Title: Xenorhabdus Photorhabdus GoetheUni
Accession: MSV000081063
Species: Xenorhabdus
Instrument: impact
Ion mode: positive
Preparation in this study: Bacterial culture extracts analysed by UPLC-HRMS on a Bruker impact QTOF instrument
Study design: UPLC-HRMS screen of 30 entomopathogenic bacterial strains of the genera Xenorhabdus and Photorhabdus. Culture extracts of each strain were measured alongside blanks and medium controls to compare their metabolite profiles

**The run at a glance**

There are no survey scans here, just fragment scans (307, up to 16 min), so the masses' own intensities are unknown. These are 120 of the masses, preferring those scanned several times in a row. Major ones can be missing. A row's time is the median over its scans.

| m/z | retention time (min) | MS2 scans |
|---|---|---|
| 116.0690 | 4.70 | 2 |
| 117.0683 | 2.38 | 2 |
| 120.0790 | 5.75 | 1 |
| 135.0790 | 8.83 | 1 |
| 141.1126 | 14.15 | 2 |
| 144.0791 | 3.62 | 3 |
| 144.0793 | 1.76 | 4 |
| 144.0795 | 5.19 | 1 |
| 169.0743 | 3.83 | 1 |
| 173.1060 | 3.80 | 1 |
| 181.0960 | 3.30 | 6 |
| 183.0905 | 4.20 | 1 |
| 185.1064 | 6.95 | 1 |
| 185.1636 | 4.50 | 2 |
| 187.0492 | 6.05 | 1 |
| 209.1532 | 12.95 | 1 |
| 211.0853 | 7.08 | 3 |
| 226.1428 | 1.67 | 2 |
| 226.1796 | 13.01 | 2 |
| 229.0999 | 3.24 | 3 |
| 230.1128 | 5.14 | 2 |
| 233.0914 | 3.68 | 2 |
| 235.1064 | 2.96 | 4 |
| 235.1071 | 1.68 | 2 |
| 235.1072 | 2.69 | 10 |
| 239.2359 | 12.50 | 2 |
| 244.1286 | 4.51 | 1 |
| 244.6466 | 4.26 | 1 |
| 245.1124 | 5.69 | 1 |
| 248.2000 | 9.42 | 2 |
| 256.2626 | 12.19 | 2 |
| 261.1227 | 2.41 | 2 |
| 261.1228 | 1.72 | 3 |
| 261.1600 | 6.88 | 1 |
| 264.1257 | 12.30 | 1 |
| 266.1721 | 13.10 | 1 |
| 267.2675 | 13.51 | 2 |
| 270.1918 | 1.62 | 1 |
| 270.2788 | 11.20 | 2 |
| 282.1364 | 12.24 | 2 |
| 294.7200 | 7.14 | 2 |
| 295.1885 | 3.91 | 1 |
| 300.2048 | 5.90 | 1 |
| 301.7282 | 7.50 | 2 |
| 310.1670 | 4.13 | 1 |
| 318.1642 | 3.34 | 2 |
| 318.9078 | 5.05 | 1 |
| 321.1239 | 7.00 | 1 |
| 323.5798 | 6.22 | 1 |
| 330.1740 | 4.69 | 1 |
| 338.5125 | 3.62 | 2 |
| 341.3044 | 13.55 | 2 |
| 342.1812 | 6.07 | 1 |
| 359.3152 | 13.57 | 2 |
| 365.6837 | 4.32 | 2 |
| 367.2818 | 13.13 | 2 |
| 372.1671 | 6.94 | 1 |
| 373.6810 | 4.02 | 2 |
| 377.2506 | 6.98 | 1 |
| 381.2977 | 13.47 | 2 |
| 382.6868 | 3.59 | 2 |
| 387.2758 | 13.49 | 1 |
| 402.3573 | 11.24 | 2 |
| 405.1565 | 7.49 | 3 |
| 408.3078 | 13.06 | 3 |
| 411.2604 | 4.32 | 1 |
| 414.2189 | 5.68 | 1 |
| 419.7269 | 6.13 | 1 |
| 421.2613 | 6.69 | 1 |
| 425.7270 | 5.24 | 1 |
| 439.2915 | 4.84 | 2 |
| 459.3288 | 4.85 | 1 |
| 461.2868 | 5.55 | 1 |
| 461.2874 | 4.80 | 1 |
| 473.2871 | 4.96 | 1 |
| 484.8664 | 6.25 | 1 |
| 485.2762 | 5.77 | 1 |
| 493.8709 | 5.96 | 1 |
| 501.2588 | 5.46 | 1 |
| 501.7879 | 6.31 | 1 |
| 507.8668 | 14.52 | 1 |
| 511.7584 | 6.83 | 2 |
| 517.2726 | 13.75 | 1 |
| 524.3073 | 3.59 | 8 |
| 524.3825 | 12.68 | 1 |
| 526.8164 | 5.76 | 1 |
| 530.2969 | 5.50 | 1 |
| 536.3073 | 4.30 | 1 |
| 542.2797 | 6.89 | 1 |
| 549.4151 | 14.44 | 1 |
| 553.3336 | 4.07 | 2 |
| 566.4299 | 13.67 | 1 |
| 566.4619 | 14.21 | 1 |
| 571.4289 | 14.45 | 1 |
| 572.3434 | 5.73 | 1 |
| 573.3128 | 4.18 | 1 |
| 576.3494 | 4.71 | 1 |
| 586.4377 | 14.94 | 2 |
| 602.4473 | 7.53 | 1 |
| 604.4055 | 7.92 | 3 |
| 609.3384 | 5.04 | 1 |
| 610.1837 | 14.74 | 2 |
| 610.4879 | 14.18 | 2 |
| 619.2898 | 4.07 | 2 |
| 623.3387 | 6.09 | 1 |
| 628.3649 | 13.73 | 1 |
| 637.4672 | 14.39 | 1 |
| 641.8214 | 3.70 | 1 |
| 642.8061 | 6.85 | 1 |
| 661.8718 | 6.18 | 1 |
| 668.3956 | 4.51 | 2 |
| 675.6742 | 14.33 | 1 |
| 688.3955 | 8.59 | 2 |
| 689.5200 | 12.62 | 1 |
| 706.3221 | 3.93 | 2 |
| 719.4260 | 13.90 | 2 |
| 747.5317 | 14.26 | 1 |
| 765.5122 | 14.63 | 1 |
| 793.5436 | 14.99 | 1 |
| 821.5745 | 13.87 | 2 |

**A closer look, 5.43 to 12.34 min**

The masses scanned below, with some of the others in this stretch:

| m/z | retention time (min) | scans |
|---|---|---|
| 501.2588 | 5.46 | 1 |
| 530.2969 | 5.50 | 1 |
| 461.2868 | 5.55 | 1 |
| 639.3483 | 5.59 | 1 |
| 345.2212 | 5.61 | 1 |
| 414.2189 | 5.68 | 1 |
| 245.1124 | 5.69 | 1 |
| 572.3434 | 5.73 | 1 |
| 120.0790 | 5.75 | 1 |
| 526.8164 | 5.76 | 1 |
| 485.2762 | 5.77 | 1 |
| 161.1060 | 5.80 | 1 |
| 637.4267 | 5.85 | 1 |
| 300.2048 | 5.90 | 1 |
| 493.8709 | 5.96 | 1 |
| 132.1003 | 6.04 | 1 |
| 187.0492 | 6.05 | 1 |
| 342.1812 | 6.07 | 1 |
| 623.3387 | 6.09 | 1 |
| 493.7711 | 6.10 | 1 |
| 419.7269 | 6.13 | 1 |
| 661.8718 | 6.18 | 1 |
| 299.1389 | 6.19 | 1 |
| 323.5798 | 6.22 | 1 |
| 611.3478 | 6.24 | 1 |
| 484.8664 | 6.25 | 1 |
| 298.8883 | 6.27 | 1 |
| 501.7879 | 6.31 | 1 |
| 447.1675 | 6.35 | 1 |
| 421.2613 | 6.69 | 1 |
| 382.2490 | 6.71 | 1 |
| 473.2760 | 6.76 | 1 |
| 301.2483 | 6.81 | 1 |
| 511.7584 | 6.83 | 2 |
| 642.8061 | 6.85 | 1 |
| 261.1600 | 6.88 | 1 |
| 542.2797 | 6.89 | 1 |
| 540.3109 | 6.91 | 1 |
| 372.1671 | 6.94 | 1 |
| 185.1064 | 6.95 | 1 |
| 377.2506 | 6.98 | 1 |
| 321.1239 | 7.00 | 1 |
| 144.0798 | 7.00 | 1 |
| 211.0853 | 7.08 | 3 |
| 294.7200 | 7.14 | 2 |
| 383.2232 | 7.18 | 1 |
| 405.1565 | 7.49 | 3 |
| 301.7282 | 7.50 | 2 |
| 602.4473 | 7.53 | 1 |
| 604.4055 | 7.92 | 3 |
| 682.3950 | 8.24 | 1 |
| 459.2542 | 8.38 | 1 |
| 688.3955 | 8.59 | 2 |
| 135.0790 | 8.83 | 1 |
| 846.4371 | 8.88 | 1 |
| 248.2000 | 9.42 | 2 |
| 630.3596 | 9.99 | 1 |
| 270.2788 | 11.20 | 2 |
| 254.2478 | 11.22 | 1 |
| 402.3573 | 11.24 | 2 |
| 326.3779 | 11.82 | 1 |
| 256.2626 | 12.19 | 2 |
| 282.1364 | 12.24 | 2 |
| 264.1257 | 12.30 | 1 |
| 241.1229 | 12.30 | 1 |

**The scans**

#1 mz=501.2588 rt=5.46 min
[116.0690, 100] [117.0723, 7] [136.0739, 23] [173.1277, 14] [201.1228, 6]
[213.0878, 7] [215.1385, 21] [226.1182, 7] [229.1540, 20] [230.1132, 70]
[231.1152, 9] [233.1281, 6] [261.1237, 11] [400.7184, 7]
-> Best ion formula, uncertain: C21H37N6O8+. This spectrum alone may not be enough to confirm it. (p = 0.59).
Fragment ions:
- 215.1385 C10H19N2O3+
- 201.1228 C9H17N2O3+
- 173.1277 C8H17N2O2+
- 136.0739 C8H10NO+
- 116.0690 C5H10NO2+

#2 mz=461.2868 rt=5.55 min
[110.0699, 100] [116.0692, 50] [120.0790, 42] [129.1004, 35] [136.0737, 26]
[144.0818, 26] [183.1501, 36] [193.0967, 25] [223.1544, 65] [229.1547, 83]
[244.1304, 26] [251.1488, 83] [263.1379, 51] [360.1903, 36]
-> Small ions: 116.0692 C5H10NO2+.

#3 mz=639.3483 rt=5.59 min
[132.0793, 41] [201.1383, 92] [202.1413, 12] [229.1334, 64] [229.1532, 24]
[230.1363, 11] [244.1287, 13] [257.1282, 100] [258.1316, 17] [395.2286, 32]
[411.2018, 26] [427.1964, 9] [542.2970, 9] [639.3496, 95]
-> C33H47N6O7+; most likely C33H46N6O7 as [M+H]+. No structure assigned. (p = 0.79).
Fragment ions:
- 639.3496 C33H47N6O7+ (precursor)
- 542.2970 C28H40N5O6+
- 427.1964 C22H27N4O5+
- 411.2018 C22H27N4O4+
- 229.1532 C11H21N2O3+
- 229.1334 C14H17N2O+
- 201.1383 C13H17N2+
- 132.0793 C9H10N+

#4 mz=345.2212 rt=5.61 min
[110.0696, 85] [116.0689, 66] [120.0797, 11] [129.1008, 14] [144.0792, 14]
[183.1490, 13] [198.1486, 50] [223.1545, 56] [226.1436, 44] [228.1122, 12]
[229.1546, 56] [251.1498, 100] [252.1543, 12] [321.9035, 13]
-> Small ions: 116.0689 C5H10NO2+.

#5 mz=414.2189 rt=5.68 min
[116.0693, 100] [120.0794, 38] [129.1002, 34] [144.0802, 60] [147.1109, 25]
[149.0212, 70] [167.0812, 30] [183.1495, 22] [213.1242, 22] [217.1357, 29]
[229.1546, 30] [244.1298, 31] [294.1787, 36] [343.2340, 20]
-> Ranked ion formulas (unconfirmed): C23H32N3O2S+ 0.17. Small ions: 116.0693 C5H10NO2+.

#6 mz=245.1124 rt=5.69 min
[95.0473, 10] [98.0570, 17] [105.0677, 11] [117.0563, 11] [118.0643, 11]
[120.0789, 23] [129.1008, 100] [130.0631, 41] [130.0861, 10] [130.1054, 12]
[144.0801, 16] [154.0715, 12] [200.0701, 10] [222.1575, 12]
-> Best ion formula, uncertain: C10H17N2O5+. This spectrum alone may not be enough to confirm it. (p = 0.62).
Fragment ions:
- 130.0861 C6H12NO2+
- 130.0631 C9H8N+
- 129.1008 C6H13N2O+
- 120.0789 C8H10N+
- 118.0643 C8H8N+
- 105.0677 C8H9+
- 95.0473 C6H7O+

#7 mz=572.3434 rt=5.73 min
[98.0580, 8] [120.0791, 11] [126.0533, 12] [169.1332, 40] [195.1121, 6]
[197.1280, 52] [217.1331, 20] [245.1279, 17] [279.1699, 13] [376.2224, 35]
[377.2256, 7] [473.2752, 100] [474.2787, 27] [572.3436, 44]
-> [M+H]+ of C30H45N5O6; a weak lead is CC(C)CC(NC(=O)C(Cc1ccccc1)NC(=O)C1CCCN1C(=O)C1CCCN1C(=O)C(N)C(C)C)C(=O)O or something close to it. (p = 0.56).
Fragment ions:
- 572.3436 C30H46N5O6+ (precursor)
- 473.2752 C25H37N4O5+
- 217.1331 C13H17N2O+
- 197.1280 C10H17N2O2+
- 195.1121 C10H15N2O2+
- 169.1332 C9H17N2O+
- 126.0533 C6H8NO2+
- 120.0791 C8H10N+
- 98.0580 C5H8NO+

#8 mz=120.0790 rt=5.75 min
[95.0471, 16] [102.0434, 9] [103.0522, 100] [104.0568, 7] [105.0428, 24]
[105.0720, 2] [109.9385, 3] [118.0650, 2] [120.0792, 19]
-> Best ion formula, uncertain: C8H10N+. May be an in-source fragment. (p = 0.87).
Fragment ions:
- 120.0792 C8H10N+ (precursor)
- 103.0522 C8H7+

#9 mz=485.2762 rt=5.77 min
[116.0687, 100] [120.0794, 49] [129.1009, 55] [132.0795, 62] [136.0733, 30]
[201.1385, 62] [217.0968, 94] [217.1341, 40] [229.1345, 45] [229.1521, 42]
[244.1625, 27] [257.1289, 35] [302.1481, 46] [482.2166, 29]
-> Best ion formula, uncertain: C26H37N4O5+. This scan alone may not settle the call. (p = 0.63).
Fragment ions:
- 302.1481 C16H20N3O3+
- 244.1625 C11H22N3O3+
- 229.1521 C11H21N2O3+
- 201.1385 C13H17N2+
- 136.0733 C8H10NO+
- 132.0795 C9H10N+
- 129.1009 C6H13N2O+
- 120.0794 C8H10N+
- 116.0687 C5H10NO2+

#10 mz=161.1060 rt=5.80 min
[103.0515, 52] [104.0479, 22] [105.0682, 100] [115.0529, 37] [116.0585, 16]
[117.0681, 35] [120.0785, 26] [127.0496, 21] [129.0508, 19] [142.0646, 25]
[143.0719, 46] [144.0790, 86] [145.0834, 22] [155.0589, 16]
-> C10H13N2+; most likely C10H12N2 as [M+H]+. No structure assigned. (p = 0.77).
Structure candidates for C10H12N2 [M+H]+, most likely first:
- Anatabine, C1=CCC(c2cccnc2)NC1 (0.07)
- Tryptamine, NCCc1c[nH]c2ccccc12 (0.05)
- 2-(1H-indol-2-yl)ethanamine, NCCc1cc2ccccc2[nH]1 (0.03)
- other (0.85)
Fragment ions:
- 120.0785 C8H10N+
- 117.0681 C9H9+
- 115.0529 C9H7+
- 105.0682 C8H9+
- 104.0479 C7H6N+
- 103.0515 C8H7+

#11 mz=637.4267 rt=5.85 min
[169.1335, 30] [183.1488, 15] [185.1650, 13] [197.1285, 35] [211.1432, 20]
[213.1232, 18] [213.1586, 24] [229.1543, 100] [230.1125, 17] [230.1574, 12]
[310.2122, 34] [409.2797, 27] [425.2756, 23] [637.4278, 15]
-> C32H57N6O7+; most likely C32H56N6O7 as [M+H]+. No structure assigned. (p = 0.84).
Fragment ions:
- 637.4278 C32H57N6O7+ (precursor)
- 425.2756 C21H37N4O5+
- 409.2797 C21H37N4O4+
- 230.1125 C9H16N3O4+
- 213.1586 C11H21N2O2+
- 211.1432 C11H19N2O2+
- 185.1650 C10H21N2O+
- 183.1488 C10H19N2O+
- 169.1335 C9H17N2O+

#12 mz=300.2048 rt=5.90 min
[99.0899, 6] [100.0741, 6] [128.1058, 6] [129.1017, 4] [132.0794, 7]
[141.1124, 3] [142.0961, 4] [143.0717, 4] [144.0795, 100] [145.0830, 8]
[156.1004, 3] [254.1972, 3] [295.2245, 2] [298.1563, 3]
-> Best ion formula, uncertain: C18H26N3O+. (p = 0.69). Likely class: Indoles and derivatives.
Structure candidates for C18H25N3O [M+H]+, most likely first:
- N-cyclopentyl-3-[2-(1H-indol-3-yl)ethylamino]propanamide, O=C(CCNCCc1c[nH]c2ccccc12)NC1CCCC1 (0.08)
- 1-cycloheptyl-3-[2-(1H-indol-3-yl)ethyl]urea, O=C(NCCc1c[nH]c2ccccc12)NC1CCCCCC1 (0.05)
- N-cyclohexyl-2-[2-(1H-indol-3-yl)ethylamino]acetamide, O=C(CNCCc1c[nH]c2ccccc12)NC1CCCCC1 (0.04)
- other (0.83)
Fragment ions:
- 132.0794 C9H10N+
- 129.1017 C6H13N2O+
- 128.1058 C7H14NO+
- 100.0741 C5H10NO+
- 99.0899 C5H11N2+

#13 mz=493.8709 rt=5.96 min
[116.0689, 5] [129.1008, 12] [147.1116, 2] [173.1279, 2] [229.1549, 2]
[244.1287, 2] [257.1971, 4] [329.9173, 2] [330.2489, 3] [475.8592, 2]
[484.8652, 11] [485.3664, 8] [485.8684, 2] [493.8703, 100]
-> Neutral losses: H2O to 475.8592. Small ions: 116.0689 C5H10NO2+.

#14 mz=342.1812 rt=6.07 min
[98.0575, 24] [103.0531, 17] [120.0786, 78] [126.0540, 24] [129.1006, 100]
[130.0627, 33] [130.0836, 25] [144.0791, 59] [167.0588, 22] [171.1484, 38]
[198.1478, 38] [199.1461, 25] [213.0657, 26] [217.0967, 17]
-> Ranked ion formulas (unconfirmed): C19H24N3O3+ 0.22.

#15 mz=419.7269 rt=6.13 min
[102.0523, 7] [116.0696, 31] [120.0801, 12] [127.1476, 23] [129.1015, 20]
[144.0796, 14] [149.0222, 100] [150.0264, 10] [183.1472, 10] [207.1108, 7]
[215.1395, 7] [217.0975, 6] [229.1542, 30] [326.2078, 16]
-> Small ions: 127.1476 C9H19+, 120.0801 C8H10N+, 116.0696 C5H10NO2+, 102.0523 C4H8NO2+.

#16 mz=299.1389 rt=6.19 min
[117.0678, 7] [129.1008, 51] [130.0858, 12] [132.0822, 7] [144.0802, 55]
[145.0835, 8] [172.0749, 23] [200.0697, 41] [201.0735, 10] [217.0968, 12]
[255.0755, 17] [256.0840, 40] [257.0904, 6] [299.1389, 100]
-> Ranked ion formulas (unconfirmed): C17H19N2O3+ 0.39. Neutral losses: C3H6 to 257.0904.

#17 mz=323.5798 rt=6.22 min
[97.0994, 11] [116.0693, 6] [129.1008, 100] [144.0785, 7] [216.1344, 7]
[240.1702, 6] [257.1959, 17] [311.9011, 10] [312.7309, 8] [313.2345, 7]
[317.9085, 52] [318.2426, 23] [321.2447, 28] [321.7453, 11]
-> Small ions: 116.0693 C5H10NO2+, 97.0994 C7H13+.

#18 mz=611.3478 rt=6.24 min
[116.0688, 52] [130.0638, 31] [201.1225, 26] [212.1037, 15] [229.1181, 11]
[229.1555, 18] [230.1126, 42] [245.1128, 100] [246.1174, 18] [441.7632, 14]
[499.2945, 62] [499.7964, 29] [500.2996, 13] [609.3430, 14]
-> Small ions: 116.0688 C5H10NO2+.

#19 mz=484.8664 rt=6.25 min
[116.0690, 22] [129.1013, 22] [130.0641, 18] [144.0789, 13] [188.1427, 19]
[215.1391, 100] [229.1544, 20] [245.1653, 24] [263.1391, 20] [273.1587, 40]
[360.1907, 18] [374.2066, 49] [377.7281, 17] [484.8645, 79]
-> Small ions: 116.0690 C5H10NO2+.

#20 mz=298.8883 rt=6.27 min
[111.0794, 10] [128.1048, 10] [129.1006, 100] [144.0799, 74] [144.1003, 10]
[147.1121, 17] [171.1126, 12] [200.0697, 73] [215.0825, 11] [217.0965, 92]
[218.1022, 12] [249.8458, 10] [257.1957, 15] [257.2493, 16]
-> Unassigned.

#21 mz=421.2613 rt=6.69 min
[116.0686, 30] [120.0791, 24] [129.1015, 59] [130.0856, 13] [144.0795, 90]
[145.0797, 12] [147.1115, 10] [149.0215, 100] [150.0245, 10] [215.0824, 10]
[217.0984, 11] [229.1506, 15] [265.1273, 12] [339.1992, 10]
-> Small ions: 116.0686 C5H10NO2+.

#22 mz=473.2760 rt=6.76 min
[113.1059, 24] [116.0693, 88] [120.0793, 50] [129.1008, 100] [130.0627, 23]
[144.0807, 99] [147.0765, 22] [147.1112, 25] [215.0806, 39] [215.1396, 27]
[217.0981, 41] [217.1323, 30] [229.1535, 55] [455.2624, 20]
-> Best ion formula, uncertain: C25H37N4O5+. This scan alone may not settle the call. (p = 0.68).
Structure candidates for C25H36N4O5 [M+H]+, most likely first:
- CCC(C)C(NC(=O)C1CCCN1C(=O)C(Cc1ccccc1)NC(=O)C1CCCN1)C(=O)O (in silico) (0.12)
- other (0.88)
Fragment ions:
- 455.2624 C25H35N4O4+
- 229.1535 C11H21N2O3+
- 217.1323 C13H17N2O+
- 217.0981 C17H13+
- 215.0806 C12H11N2O2+
- 147.1112 C6H15N2O2+
- 147.0765 C5H11N2O3+
- 130.0627 C9H8N+
- 129.1008 C6H13N2O+
- 120.0793 C8H10N+
- 116.0693 C5H10NO2+
- 113.1059 C6H13N2+

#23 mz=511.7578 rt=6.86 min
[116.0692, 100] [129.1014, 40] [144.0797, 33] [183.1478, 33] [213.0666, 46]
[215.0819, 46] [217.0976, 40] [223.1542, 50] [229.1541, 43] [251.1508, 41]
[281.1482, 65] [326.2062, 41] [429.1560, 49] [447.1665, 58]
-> Small ions: 116.0692 C5H10NO2+.

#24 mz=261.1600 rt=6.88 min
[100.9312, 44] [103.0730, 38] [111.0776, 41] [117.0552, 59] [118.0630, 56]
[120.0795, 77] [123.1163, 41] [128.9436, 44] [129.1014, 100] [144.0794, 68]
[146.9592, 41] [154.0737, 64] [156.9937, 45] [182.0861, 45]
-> Ranked ion formulas (unconfirmed): C15H21N2O2+ 0.21. Small ions: 123.1163 C9H15+.

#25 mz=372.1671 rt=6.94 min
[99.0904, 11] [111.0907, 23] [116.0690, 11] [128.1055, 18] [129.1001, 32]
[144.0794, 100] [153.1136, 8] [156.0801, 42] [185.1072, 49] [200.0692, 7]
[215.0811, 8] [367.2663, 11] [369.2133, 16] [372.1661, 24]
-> Small ions: 116.0690 C5H10NO2+, 99.0904 C5H11N2+.

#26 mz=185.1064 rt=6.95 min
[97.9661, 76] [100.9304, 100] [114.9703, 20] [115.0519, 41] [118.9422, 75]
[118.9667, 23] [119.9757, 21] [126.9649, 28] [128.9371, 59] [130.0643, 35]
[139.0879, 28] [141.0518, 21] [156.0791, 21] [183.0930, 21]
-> Best ion formula, uncertain: C12H13N2+. Another ion of the same compound would help confirm this. Some main peaks are unassigned, so the spectrum may be mixed.

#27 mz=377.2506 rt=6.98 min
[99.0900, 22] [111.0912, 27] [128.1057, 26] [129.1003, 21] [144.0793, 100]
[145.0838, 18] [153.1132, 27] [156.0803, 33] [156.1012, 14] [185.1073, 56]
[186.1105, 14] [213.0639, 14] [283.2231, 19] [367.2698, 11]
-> Small ions: 111.0912 C6H11N2+, 99.0900 C5H11N2+.

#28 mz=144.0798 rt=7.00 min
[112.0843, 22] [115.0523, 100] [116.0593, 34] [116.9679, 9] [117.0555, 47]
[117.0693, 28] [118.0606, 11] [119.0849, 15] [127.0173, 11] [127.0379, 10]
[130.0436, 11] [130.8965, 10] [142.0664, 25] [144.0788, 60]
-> Composition C10H10N+; not identified further. This scan alone may not settle the call. (p = 0.90).
Fragment ions:
- 117.0693 C9H9+
- 115.0523 C9H7+

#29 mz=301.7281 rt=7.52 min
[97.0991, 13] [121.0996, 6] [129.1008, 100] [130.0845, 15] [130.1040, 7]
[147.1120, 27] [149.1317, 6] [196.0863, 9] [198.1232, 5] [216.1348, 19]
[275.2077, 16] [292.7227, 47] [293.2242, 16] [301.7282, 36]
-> Reads as inorganic or metal-containing ion. This scan alone may not settle the call. (p = 0.72)

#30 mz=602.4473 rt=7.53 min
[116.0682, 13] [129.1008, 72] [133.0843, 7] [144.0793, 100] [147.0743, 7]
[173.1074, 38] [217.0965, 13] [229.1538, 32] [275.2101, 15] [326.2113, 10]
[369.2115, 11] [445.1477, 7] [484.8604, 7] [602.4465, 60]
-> Small ions: 116.0682 C5H10NO2+.

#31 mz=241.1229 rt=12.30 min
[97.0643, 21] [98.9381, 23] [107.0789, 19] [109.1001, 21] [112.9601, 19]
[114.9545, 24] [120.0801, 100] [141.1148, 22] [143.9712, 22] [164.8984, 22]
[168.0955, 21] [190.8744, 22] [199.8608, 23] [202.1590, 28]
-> Small ions: 120.0801 C8H10N+, 107.0789 C3H11N2O2+. Commonly read as 120.0801 (phenylalanine immonium), though other structures fit.

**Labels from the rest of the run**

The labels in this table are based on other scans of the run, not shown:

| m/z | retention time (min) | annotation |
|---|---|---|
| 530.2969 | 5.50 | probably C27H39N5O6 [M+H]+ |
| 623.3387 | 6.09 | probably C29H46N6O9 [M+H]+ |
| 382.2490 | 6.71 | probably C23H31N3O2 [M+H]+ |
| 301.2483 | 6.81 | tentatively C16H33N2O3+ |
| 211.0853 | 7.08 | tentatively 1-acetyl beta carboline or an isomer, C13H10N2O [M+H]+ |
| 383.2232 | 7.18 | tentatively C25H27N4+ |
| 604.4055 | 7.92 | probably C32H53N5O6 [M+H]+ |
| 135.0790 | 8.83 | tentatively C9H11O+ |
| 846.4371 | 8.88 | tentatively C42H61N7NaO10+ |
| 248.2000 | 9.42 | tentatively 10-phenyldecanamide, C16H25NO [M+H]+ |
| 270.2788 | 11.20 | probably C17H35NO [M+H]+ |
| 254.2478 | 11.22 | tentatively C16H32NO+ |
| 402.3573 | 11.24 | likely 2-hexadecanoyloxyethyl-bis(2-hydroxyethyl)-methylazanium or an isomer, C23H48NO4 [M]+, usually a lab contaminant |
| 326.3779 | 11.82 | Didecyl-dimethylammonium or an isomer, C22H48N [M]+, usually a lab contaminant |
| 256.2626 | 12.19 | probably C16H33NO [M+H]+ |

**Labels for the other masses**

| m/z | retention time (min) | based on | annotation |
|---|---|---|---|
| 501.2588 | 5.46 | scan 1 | tentatively C21H37N6O8+ |
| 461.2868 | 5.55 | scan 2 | unknown |
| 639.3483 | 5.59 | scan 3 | probably C33H46N6O7 [M+H]+ |
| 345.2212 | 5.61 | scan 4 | unknown |
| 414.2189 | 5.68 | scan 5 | unknown |
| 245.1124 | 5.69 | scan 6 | tentatively C10H17N2O5+ |
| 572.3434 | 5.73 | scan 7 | tentatively CC(C)CC(NC(=O)C(Cc1ccccc1)NC(=O)C1CCCN1C(=O)C1CCCN1C(=O)C(N)C(C)C)C(=O)O or an isomer, C30H45N5O6 [M+H]+ |
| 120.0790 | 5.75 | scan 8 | tentatively C8H10N+ |
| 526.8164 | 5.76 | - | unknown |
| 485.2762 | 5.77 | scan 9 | tentatively C26H37N4O5+ |
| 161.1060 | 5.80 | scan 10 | probably C10H12N2 [M+H]+ |
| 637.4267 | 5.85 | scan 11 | probably C32H56N6O7 [M+H]+ |
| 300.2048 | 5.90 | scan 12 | tentatively C18H26N3O+ |
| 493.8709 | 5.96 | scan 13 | unknown |
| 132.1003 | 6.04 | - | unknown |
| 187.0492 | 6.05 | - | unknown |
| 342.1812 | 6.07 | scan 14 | unknown |
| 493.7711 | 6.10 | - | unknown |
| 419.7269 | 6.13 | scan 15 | unknown |
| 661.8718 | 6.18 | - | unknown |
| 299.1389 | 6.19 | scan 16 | unknown |
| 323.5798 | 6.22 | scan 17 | unknown |
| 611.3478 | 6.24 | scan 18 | unknown |
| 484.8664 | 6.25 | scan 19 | unknown |
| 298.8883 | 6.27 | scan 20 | unknown |
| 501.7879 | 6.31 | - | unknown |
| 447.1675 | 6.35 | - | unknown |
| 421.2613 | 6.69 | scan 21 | unknown |
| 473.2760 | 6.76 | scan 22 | tentatively C25H37N4O5+ |
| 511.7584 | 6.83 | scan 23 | unknown |
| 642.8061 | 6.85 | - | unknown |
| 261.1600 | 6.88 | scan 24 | unknown |
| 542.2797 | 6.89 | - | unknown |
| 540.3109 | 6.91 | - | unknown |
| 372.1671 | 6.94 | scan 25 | unknown |
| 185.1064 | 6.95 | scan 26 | tentatively C12H13N2+ (the spectrum may be mixed) |
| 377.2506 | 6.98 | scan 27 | unknown |
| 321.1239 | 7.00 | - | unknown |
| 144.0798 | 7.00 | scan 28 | probably C10H10N+ |
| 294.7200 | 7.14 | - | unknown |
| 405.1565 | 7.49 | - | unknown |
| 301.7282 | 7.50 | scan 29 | probably an inorganic or metal-containing ion |
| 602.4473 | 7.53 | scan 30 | unknown |
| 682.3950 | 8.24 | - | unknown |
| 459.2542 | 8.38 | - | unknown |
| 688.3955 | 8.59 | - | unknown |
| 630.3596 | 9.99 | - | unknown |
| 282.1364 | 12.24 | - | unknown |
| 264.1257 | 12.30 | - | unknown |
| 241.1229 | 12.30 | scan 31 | unknown |